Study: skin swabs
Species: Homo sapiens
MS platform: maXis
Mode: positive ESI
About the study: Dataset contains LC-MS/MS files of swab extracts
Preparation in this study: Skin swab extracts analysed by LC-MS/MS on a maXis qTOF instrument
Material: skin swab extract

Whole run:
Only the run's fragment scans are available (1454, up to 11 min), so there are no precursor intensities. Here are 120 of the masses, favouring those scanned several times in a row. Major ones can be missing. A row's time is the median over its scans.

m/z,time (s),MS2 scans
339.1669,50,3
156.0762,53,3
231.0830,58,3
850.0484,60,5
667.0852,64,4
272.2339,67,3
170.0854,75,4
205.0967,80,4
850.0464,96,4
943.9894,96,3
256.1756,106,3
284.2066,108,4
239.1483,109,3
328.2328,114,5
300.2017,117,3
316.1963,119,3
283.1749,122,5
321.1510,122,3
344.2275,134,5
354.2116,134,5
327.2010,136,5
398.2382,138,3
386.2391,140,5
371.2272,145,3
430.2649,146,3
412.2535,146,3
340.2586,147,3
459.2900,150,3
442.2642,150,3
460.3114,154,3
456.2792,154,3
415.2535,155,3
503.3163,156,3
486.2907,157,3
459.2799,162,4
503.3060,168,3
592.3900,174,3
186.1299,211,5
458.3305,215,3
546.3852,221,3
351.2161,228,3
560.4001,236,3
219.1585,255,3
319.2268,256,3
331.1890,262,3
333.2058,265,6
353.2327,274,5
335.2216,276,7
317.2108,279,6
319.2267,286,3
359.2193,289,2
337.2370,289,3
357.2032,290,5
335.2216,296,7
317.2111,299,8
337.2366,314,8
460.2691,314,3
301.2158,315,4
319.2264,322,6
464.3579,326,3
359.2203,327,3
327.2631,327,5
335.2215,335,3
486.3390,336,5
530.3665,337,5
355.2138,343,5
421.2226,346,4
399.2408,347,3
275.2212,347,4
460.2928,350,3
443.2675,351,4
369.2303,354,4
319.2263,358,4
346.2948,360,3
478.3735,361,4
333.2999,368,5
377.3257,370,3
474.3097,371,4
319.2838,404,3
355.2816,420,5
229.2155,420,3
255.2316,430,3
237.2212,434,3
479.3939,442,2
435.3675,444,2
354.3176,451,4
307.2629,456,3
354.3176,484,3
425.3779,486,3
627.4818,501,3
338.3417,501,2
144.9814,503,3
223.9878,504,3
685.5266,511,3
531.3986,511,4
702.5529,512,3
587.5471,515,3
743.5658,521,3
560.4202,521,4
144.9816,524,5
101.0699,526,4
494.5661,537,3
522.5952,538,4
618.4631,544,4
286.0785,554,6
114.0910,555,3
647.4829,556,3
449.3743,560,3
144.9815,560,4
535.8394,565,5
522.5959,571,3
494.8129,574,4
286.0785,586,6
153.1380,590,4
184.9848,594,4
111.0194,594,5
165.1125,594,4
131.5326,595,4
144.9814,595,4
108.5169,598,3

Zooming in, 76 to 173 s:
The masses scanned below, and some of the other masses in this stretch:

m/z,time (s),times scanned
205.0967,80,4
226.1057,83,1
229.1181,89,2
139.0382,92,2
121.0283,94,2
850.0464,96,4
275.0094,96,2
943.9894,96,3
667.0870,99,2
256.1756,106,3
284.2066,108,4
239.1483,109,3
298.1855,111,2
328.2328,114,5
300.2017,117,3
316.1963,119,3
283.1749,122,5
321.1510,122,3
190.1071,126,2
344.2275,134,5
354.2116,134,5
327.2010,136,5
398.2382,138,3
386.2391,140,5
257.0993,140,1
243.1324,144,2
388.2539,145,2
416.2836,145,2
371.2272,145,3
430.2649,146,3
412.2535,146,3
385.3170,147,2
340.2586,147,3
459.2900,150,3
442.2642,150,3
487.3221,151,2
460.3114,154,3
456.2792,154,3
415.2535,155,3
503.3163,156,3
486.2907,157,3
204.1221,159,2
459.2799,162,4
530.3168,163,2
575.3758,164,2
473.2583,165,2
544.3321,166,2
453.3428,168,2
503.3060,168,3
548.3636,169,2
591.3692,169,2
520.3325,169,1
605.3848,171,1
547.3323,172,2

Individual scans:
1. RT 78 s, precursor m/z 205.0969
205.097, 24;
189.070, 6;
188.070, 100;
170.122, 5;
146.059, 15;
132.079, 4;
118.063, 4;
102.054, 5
Putatively Tryptophan (C11H12N2O2, [M+H]+): NC(Cc1c[nH]c2ccccc12)C(=O)O Alternative with the same formula: O=C(O)CNCc1c[nH]c2ccccc12. Class: Indoles and derivatives.
Peak formulas, by exact mass:
  205.097 = C11H13N2O2+ (precursor)
  188.070 = C11H10NO2+
  146.059 = C9H8NO+
  132.079 = C9H10N+
  118.063 = C8H8N+

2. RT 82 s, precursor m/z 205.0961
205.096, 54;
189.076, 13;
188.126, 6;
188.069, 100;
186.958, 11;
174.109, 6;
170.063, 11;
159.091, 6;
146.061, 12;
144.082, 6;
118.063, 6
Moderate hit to Tryptophan, OC(=O)C(N)Cc1c[nH]c2ccccc12; C11H12N2O2 as [M+H]+. The formula is firmer than the structure. The isomer O=C(O)CNCc1c[nH]c2ccccc12 fits about as well. (Organoheterocyclic compounds / Indoles and derivatives).
Peak formulas, by exact mass:
  205.096 = C11H13N2O2+ (precursor)
  188.069 = C11H10NO2+
  159.091 = C10H11N2+
  146.061 = C9H8NO+
  144.082 = C10H10N+
  118.063 = C8H8N+

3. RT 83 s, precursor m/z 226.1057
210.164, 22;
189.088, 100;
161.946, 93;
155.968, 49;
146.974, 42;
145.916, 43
Best ion formula, uncertain: C9H17NNaO4+. Another ion of the same compound would help confirm this. Much of the strong signal is not assigned to this ion.

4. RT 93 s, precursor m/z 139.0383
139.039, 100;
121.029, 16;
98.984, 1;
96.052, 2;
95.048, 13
Ion C7H7O3+, likely [M+H]+ of C7H6O3; structure open.
Peak formulas, by exact mass:
  139.039 = C7H7O3+ (precursor)
  121.029 = C7H5O2+
  95.048 = C6H7O+

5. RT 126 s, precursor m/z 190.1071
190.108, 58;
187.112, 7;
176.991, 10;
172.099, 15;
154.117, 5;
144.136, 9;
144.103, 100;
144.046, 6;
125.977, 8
Ion formula C8H16NO4+; adduct and structure open. Likely class: Carboxylic acids and derivatives.
Peak formulas, by exact mass:
  190.108 = C8H16NO4+ (precursor)
  144.103 = C7H14NO2+

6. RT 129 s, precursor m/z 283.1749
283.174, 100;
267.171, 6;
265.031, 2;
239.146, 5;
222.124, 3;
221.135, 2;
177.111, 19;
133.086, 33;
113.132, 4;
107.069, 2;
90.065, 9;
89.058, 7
Best structure, with high confidence: Hexaethylene glycol, OCCOCCOCCOCCOCCOCCO (C12H26O7, [M+H]+). Likely class: Organooxygen compounds.
Candidates for C12H26O7 [M+H]+, with the chance of each:
  Hexaethylene glycol, OCCOCCOCCOCCOCCOCCO, p=92%
  other, p=8%
Peak formulas, by exact mass:
  283.174 = C12H27O7+ (precursor)
  239.146 = C10H23O6+
  177.111 = C8H17O4+ (piece *CCOCCOCCOCCO)
  133.086 = C6H13O3+ (piece *CCOCCOCCO)
  113.132 = C8H17+
  107.069 = C4H11O3+ (piece *OCCOCCO)
  89.058 = C4H9O2+ (piece *CCOCCO)

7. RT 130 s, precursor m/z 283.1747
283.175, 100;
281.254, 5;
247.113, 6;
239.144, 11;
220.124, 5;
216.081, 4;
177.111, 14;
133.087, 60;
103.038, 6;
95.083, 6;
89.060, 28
Ion formula C12H27O7+; adduct and structure open. Likely class: Organooxygen compounds. Possibly formed in the source.
Peak formulas, by exact mass:
  283.175 = C12H27O7+ (precursor)
  177.111 = C8H17O4+
  133.087 = C6H13O3+
  103.038 = C4H7O3+
  89.060 = C4H9O2+

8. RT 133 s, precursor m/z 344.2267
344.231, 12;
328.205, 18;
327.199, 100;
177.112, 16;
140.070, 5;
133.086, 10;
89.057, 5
Best structure, with high confidence: heptaethylene glycol, OCCOCCOCCOCCOCCOCCOCCO (C14H30O8, [M+NH4]+). Likely class: Organooxygen compounds.
Candidates for C14H30O8 [M+NH4]+, with the chance of each:
  heptaethylene glycol, OCCOCCOCCOCCOCCOCCOCCO, p=92%
  other, p=8%
Peak formulas, by exact mass:
  344.231 = C14H34NO8+ (precursor)
  327.199 = C14H31O8+
  177.112 = C8H17O4+ (piece *CCOCCOCCOCCO)
  133.086 = C6H13O3+ (piece *CCOCCOCCO)

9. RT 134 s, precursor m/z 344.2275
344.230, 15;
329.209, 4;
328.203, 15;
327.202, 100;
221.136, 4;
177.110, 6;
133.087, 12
Best structure, with high confidence: heptaethylene glycol, OCCOCCOCCOCCOCCOCCOCCO (C14H30O8, [M+NH4]+). Likely class: Organooxygen compounds.
Candidates for C14H30O8 [M+NH4]+, with the chance of each:
  heptaethylene glycol, OCCOCCOCCOCCOCCOCCOCCO, p=97%
  other, p=3%
Peak formulas, by exact mass:
  344.230 = C14H34NO8+ (precursor)
  327.202 = C14H31O8+
  177.110 = C8H17O4+ (piece *CCOCCOCCOCCO)
  133.087 = C6H13O3+ (piece *CCOCCOCCO)

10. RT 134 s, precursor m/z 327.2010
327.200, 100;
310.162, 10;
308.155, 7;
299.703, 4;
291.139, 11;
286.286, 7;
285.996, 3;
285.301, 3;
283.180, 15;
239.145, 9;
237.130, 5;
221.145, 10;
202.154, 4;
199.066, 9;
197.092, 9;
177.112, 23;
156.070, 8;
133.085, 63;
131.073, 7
Comes out with scan 8, and the two masses fit one molecule, C14H30O8, as [M+NH4]+ there and [M+H]+ here. Likely heptaethylene glycol, OCCOCCOCCOCCOCCOCCOCCO (C14H30O8, [M+H]+).

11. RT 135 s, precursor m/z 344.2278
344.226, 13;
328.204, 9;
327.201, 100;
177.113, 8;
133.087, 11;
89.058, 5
Best structure, with high confidence: heptaethylene glycol, OCCOCCOCCOCCOCCOCCOCCO (C14H30O8, [M+NH4]+). Likely class: Organooxygen compounds.
Candidates for C14H30O8 [M+NH4]+, with the chance of each:
  heptaethylene glycol, OCCOCCOCCOCCOCCOCCOCCO, p=97%
  other, p=3%
Peak formulas, by exact mass:
  344.226 = C14H34NO8+ (precursor)
  327.201 = C14H31O8+
  177.113 = C8H17O4+ (piece *CCOCCOCCOCCO)
  133.087 = C6H13O3+ (piece *CCOCCOCCO)
  89.058 = C4H9O2+ (piece *CCOCCO)

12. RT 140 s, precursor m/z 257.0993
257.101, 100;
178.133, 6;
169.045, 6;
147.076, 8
Ion formula C10H18NaO6+; adduct and structure open. Another ion of the same compound would help confirm this.

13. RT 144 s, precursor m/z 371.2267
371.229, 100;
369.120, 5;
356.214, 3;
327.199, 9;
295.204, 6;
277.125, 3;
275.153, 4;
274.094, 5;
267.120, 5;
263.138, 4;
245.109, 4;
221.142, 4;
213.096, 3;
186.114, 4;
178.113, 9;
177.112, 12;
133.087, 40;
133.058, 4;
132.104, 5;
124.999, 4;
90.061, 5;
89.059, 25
Ion formula C16H35O9+; adduct and structure open.
Peak formulas, by exact mass:
  371.229 = C16H35O9+ (precursor)
  327.199 = C14H31O8+
  213.096 = C7H17O7+
  177.112 = C8H17O4+
  133.087 = C6H13O3+
  89.059 = C4H9O2+

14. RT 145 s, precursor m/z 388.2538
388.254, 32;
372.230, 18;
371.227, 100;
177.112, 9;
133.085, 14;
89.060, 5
Likely Octaethylene glycol, OCCOCCOCCOCCOCCOCCOCCOCCO (C16H34O9, [M+NH4]+). Likely class: Organooxygen compounds.
Candidates for C16H34O9 [M+NH4]+, with the chance of each:
  Octaethylene glycol, OCCOCCOCCOCCOCCOCCOCCOCCO, p=89%
  other, p=11%
Peak formulas, by exact mass:
  388.254 = C16H38NO9+ (precursor)
  371.227 = C16H35O9+
  177.112 = C8H17O4+ (piece *CCOCCOCCOCCO)
  133.085 = C6H13O3+ (piece *CCOCCOCCO)
  89.060 = C4H9O2+ (piece *CCOCCO)

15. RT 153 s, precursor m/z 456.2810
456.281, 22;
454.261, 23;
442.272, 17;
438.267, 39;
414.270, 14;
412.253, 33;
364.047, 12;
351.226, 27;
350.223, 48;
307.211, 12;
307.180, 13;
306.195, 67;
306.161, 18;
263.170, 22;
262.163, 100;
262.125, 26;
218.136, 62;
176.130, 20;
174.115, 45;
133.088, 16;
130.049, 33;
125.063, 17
Ion formula C20H42NO10+; adduct and structure open. Another ion of the same compound would help confirm this.
Peak formulas, by exact mass:
  456.281 = C20H42NO10+ (precursor)
  438.267 = C20H40NO9+
  414.270 = C18H40NO9+
  412.253 = C18H38NO9+
  307.211 = C15H31O6+
  262.163 = C12H24NO5+
  218.136 = C10H20NO4+
  130.049 = C5H8NO3+

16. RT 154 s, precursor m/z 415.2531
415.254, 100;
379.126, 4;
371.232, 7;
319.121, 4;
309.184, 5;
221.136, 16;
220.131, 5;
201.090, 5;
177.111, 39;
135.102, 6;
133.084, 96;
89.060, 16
Tentative: Nonaethylene glycol (C18H38O10, [M+H]+), OCCOCCOCCOCCOCCOCCOCCOCCOCCO, or a close isomer. Compound class: Organic oxygen compounds > Organooxygen compounds.
Peak formulas, by exact mass:
  221.136 = C10H21O5+
  177.111 = C8H17O4+
  133.084 = C6H13O3+
  89.060 = C4H9O2+

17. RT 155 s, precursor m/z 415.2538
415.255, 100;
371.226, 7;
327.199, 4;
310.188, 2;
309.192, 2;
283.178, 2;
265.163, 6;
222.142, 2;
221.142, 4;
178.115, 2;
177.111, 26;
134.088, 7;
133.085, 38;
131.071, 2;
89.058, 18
Neutral formula C18H38O10 ([M+H]+); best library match Nonaethylene glycol, SMILES OCCOCCOCCOCCOCCOCCOCCOCCOCCO. (Organic oxygen compounds > Organooxygen compounds).
Peak formulas, by exact mass:
  415.255 = C18H39O10+ (precursor)
  371.226 = C16H35O9+
  327.199 = C14H31O8+ (piece *OCCOCCOCCOCCOCCOCCOCCO)
  309.192 = C14H29O7+ (piece *CCOCCOCCOCCOCCOCCOCCO)
  265.163 = C12H25O6+ (piece *CCOCCOCCOCCOCCOCCO)
  177.111 = C8H17O4+ (piece *CCOCCOCCOCCO)
  133.085 = C6H13O3+ (piece *CCOCCOCCO)
  131.071 = C6H11O3+
  89.058 = C4H9O2+ (piece *CCOCCO)

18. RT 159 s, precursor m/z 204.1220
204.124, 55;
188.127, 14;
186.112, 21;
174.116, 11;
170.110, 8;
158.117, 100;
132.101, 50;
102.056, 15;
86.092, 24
Ion formula C9H18NO4+; adduct and structure open. Likely class: Carboxylic acids and derivatives.
Peak formulas, by exact mass:
  204.124 = C9H18NO4+ (precursor)
  186.112 = C9H16NO3+
  158.117 = C8H16NO2+
  132.101 = C6H14NO2+
  102.056 = C4H8NO2+

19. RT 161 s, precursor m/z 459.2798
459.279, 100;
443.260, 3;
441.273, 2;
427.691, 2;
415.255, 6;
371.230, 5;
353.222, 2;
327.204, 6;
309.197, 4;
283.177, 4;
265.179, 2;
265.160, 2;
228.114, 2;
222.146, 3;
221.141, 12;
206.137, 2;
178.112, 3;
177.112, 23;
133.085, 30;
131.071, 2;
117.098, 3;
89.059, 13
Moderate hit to decaethylene glycol, C(COCCO)OCCOCCOCCOCCOCCOCCOCCOCCO; C20H42O11 as [M+H]+. The formula is firmer than the structure. Class: Organic oxygen compounds > Organooxygen compounds.
Peak formulas, by exact mass:
  459.279 = C20H43O11+ (precursor)
  441.273 = C20H41O10+
  415.255 = C18H39O10+
  371.230 = C16H35O9+
  327.204 = C14H31O8+
  283.177 = C12H27O7+
  177.112 = C8H17O4+
  133.085 = C6H13O3+
  131.071 = C6H11O3+
  89.059 = C4H9O2+

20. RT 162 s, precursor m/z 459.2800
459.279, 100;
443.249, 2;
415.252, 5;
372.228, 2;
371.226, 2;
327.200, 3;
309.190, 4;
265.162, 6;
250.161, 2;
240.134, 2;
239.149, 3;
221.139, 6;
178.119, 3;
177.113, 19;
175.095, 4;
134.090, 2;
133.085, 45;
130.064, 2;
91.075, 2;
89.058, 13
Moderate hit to decaethylene glycol, OCCOCCOCCOCCOCCOCCOCCOCCOCCOCCO; C20H42O11 as [M+H]+. The formula is firmer than the structure. Compound class: Organooxygen compounds.
Peak formulas, by exact mass:
  459.279 = C20H43O11+ (precursor)
  415.252 = C18H39O10+
  371.226 = C16H35O9+
  327.200 = C14H31O8+
  309.190 = C14H29O7+
  265.162 = C12H25O6+
  239.149 = C10H23O6+
  221.139 = C10H21O5+
  177.113 = C8H17O4+
  175.095 = C8H15O4+
  133.085 = C6H13O3+
  91.075 = C4H11O2+
  89.058 = C4H9O2+

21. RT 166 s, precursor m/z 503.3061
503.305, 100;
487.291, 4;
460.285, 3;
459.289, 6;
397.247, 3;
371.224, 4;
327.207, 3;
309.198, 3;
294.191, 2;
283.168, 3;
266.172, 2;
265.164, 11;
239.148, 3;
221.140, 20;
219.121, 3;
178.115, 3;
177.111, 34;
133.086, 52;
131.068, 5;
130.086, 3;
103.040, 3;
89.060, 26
Ion formula C22H47O12+; adduct and structure open. Likely class: Organooxygen compounds.
Peak formulas, by exact mass:
  503.305 = C22H47O12+ (precursor)
  397.247 = C18H37O9+
  371.224 = C16H35O9+
  265.164 = C12H25O6+
  239.148 = C10H23O6+
  221.140 = C10H21O5+
  219.121 = C10H19O5+
  177.111 = C8H17O4+
  133.086 = C6H13O3+
  103.040 = C4H7O3+
  89.060 = C4H9O2+

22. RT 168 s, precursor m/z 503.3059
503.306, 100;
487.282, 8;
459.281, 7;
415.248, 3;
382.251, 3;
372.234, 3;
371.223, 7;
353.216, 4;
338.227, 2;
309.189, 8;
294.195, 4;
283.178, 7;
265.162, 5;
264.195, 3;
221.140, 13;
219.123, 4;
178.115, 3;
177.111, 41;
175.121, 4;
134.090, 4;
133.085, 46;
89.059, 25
Ion formula C22H47O12+; adduct and structure open. Likely class: Organooxygen compounds.
Peak formulas, by exact mass:
  503.306 = C22H47O12+ (precursor)
  459.281 = C20H43O11+
  371.223 = C16H35O9+
  353.216 = C16H33O8+
  309.189 = C14H29O7+
  283.178 = C12H27O7+
  265.162 = C12H25O6+
  221.140 = C10H21O5+
  219.123 = C10H19O5+
  177.111 = C8H17O4+
  133.085 = C6H13O3+
  89.059 = C4H9O2+

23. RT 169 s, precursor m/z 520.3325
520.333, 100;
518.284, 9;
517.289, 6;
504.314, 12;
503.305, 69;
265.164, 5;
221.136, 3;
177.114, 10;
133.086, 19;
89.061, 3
Likely undecaethylene glycol, OCCOCCOCCOCCOCCOCCOCCOCCOCCOCCOCCO (C22H46O12, [M+NH4]+). Likely class: Organooxygen compounds.
Candidates for C22H46O12 [M+NH4]+, with the chance of each:
  undecaethylene glycol, OCCOCCOCCOCCOCCOCCOCCOCCOCCOCCOCCO, p=81%
  other, p=19%
Peak formulas, by exact mass:
  520.333 = C22H50NO12+ (precursor)
  503.305 = C22H47O12+
  265.164 = C12H25O6+ (piece *CCOCCOCCOCCOCCOCCO)
  221.136 = C10H21O5+ (piece *CCOCCOCCOCCOCCO)
  177.114 = C8H17O4+ (piece *CCOCCOCCOCCO)
  133.086 = C6H13O3+ (piece *CCOCCOCCO)
  89.061 = C4H9O2+ (piece *CCOCCO)

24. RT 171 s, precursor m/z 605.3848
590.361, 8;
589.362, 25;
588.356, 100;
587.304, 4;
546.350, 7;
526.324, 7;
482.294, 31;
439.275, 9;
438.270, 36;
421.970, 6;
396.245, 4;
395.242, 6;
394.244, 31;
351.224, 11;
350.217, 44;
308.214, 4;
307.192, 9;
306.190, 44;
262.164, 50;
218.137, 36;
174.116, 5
Ion formula C26H57N2O13+; adduct and structure open. Another ion of the same compound would help confirm this.
Peak formulas, by exact mass:
  588.356 = C26H54NO13+
  546.350 = C24H52NO12+
  526.324 = C24H48NO11+
  306.190 = C14H28NO6+
  262.164 = C12H24NO5+
  218.137 = C10H20NO4+

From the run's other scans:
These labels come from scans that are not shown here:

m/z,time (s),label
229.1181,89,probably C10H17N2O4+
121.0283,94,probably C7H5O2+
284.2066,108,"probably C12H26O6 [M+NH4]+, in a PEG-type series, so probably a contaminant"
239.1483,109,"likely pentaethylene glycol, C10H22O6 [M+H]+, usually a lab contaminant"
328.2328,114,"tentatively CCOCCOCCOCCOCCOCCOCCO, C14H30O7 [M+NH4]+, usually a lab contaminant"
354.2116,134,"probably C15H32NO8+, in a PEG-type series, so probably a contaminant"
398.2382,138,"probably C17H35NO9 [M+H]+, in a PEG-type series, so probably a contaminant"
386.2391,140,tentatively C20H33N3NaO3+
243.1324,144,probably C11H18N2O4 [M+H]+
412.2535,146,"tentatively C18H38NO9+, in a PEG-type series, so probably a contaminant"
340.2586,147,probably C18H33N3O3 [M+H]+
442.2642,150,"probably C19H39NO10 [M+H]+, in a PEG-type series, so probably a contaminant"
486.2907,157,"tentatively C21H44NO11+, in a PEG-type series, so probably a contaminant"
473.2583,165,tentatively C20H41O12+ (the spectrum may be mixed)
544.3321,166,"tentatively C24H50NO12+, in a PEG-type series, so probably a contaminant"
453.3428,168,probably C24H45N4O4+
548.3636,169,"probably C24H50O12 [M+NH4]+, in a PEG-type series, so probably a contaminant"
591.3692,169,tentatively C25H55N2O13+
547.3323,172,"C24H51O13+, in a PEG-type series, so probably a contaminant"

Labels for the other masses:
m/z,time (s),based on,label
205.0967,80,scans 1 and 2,"putatively Tryptophan or an isomer, C11H12N2O2 [M+H]+"
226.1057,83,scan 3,tentatively C9H17NNaO4+ (the spectrum may be mixed)
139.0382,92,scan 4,probably C7H6O3 [M+H]+
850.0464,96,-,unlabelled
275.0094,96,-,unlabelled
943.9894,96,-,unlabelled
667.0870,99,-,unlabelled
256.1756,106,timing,"probably [M+NH4]+ of the molecule that gives 239.1483 (likely pentaethylene glycol), usually a lab contaminant"
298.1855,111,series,"probably an ethoxylated polymer, one of a series with steps of C2H4O"
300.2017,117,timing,"probably [M+NH4]+ of the molecule that gives 283.1749 (Hexaethylene glycol), usually a lab contaminant"
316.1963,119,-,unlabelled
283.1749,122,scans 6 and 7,"Hexaethylene glycol, C12H26O7 [M+H]+, usually a lab contaminant"
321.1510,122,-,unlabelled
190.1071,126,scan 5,C8H16NO4+
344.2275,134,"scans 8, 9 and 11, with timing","probably [M+NH4]+ of the molecule that gives 327.2010 (likely heptaethylene glycol), usually a lab contaminant"
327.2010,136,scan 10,"likely heptaethylene glycol, C14H30O8 [M+H]+, usually a lab contaminant"
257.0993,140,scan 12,probably C10H18NaO6+
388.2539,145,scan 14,"likely Octaethylene glycol, C16H34O9 [M+NH4]+, usually a lab contaminant"
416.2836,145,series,"probably an ethoxylated polymer, one of a series with steps of C2H4O"
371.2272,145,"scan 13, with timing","probably [M+H]+ of the molecule that gives 388.2539 (likely Octaethylene glycol), usually a lab contaminant"
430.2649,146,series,"probably an ethoxylated polymer, one of a series with steps of C2H4O"
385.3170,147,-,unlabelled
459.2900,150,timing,"probably [M+NH4]+ of the molecule that gives 442.2642 (C19H39NO10), in a PEG-type series, so probably a contaminant"
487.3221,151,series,"probably an ethoxylated polymer, one of a series with steps of C2H4O"
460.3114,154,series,"probably an ethoxylated polymer, one of a series with steps of C2H4O"
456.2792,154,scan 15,"probably C20H42NO10+, in a PEG-type series, so probably a contaminant"
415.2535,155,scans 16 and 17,"putatively Nonaethylene glycol, C18H38O10 [M+H]+, usually a lab contaminant"
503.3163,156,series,"probably an ethoxylated polymer, one of a series with steps of C2H4O"
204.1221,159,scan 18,C9H18NO4+
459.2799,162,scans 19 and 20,"tentatively decaethylene glycol or an isomer, C20H42O11 [M+H]+, usually a lab contaminant"
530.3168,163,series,"probably an ethoxylated polymer, one of a series with steps of C2H4O"
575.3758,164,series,"probably an ethoxylated polymer, one of a series with steps of C2H4O"
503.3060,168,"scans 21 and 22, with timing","probably [M+H]+ of the molecule that gives 520.3325 (likely undecaethylene glycol), usually a lab contaminant"
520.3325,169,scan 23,"likely undecaethylene glycol, C22H46O12 [M+NH4]+, usually a lab contaminant"
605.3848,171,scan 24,probably C26H57N2O13+

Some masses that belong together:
- At 109 s, 2 masses probably come from one molecule, likely pentaethylene glycol (C10H22O6), usually a lab contaminant: 239.1483 [M+H]+ and 256.1756 [M+NH4]+.
- At 122 s, 2 masses probably come from one molecule, Hexaethylene glycol (C12H26O7), usually a lab contaminant: 283.1749 [M+H]+ and 300.2017 [M+NH4]+.
- At 136 s, 2 masses probably come from one molecule, likely heptaethylene glycol (C14H30O8), usually a lab contaminant: 327.2010 [M+H]+ and 344.2275 [M+NH4]+.
- At 145 s, 2 masses probably come from one molecule, likely Octaethylene glycol (C16H34O9), usually a lab contaminant: 388.2539 [M+NH4]+ and 371.2272 [M+H]+.
- At 150 s, 2 masses probably come from one molecule, C19H39NO10, in a PEG-type series, so probably a contaminant: 442.2642 [M+H]+ and 459.2900 [M+NH4]+.
- At 169 s, 2 masses probably come from one molecule, likely undecaethylene glycol (C22H46O12), usually a lab contaminant: 520.3325 [M+NH4]+ and 503.3060 [M+H]+.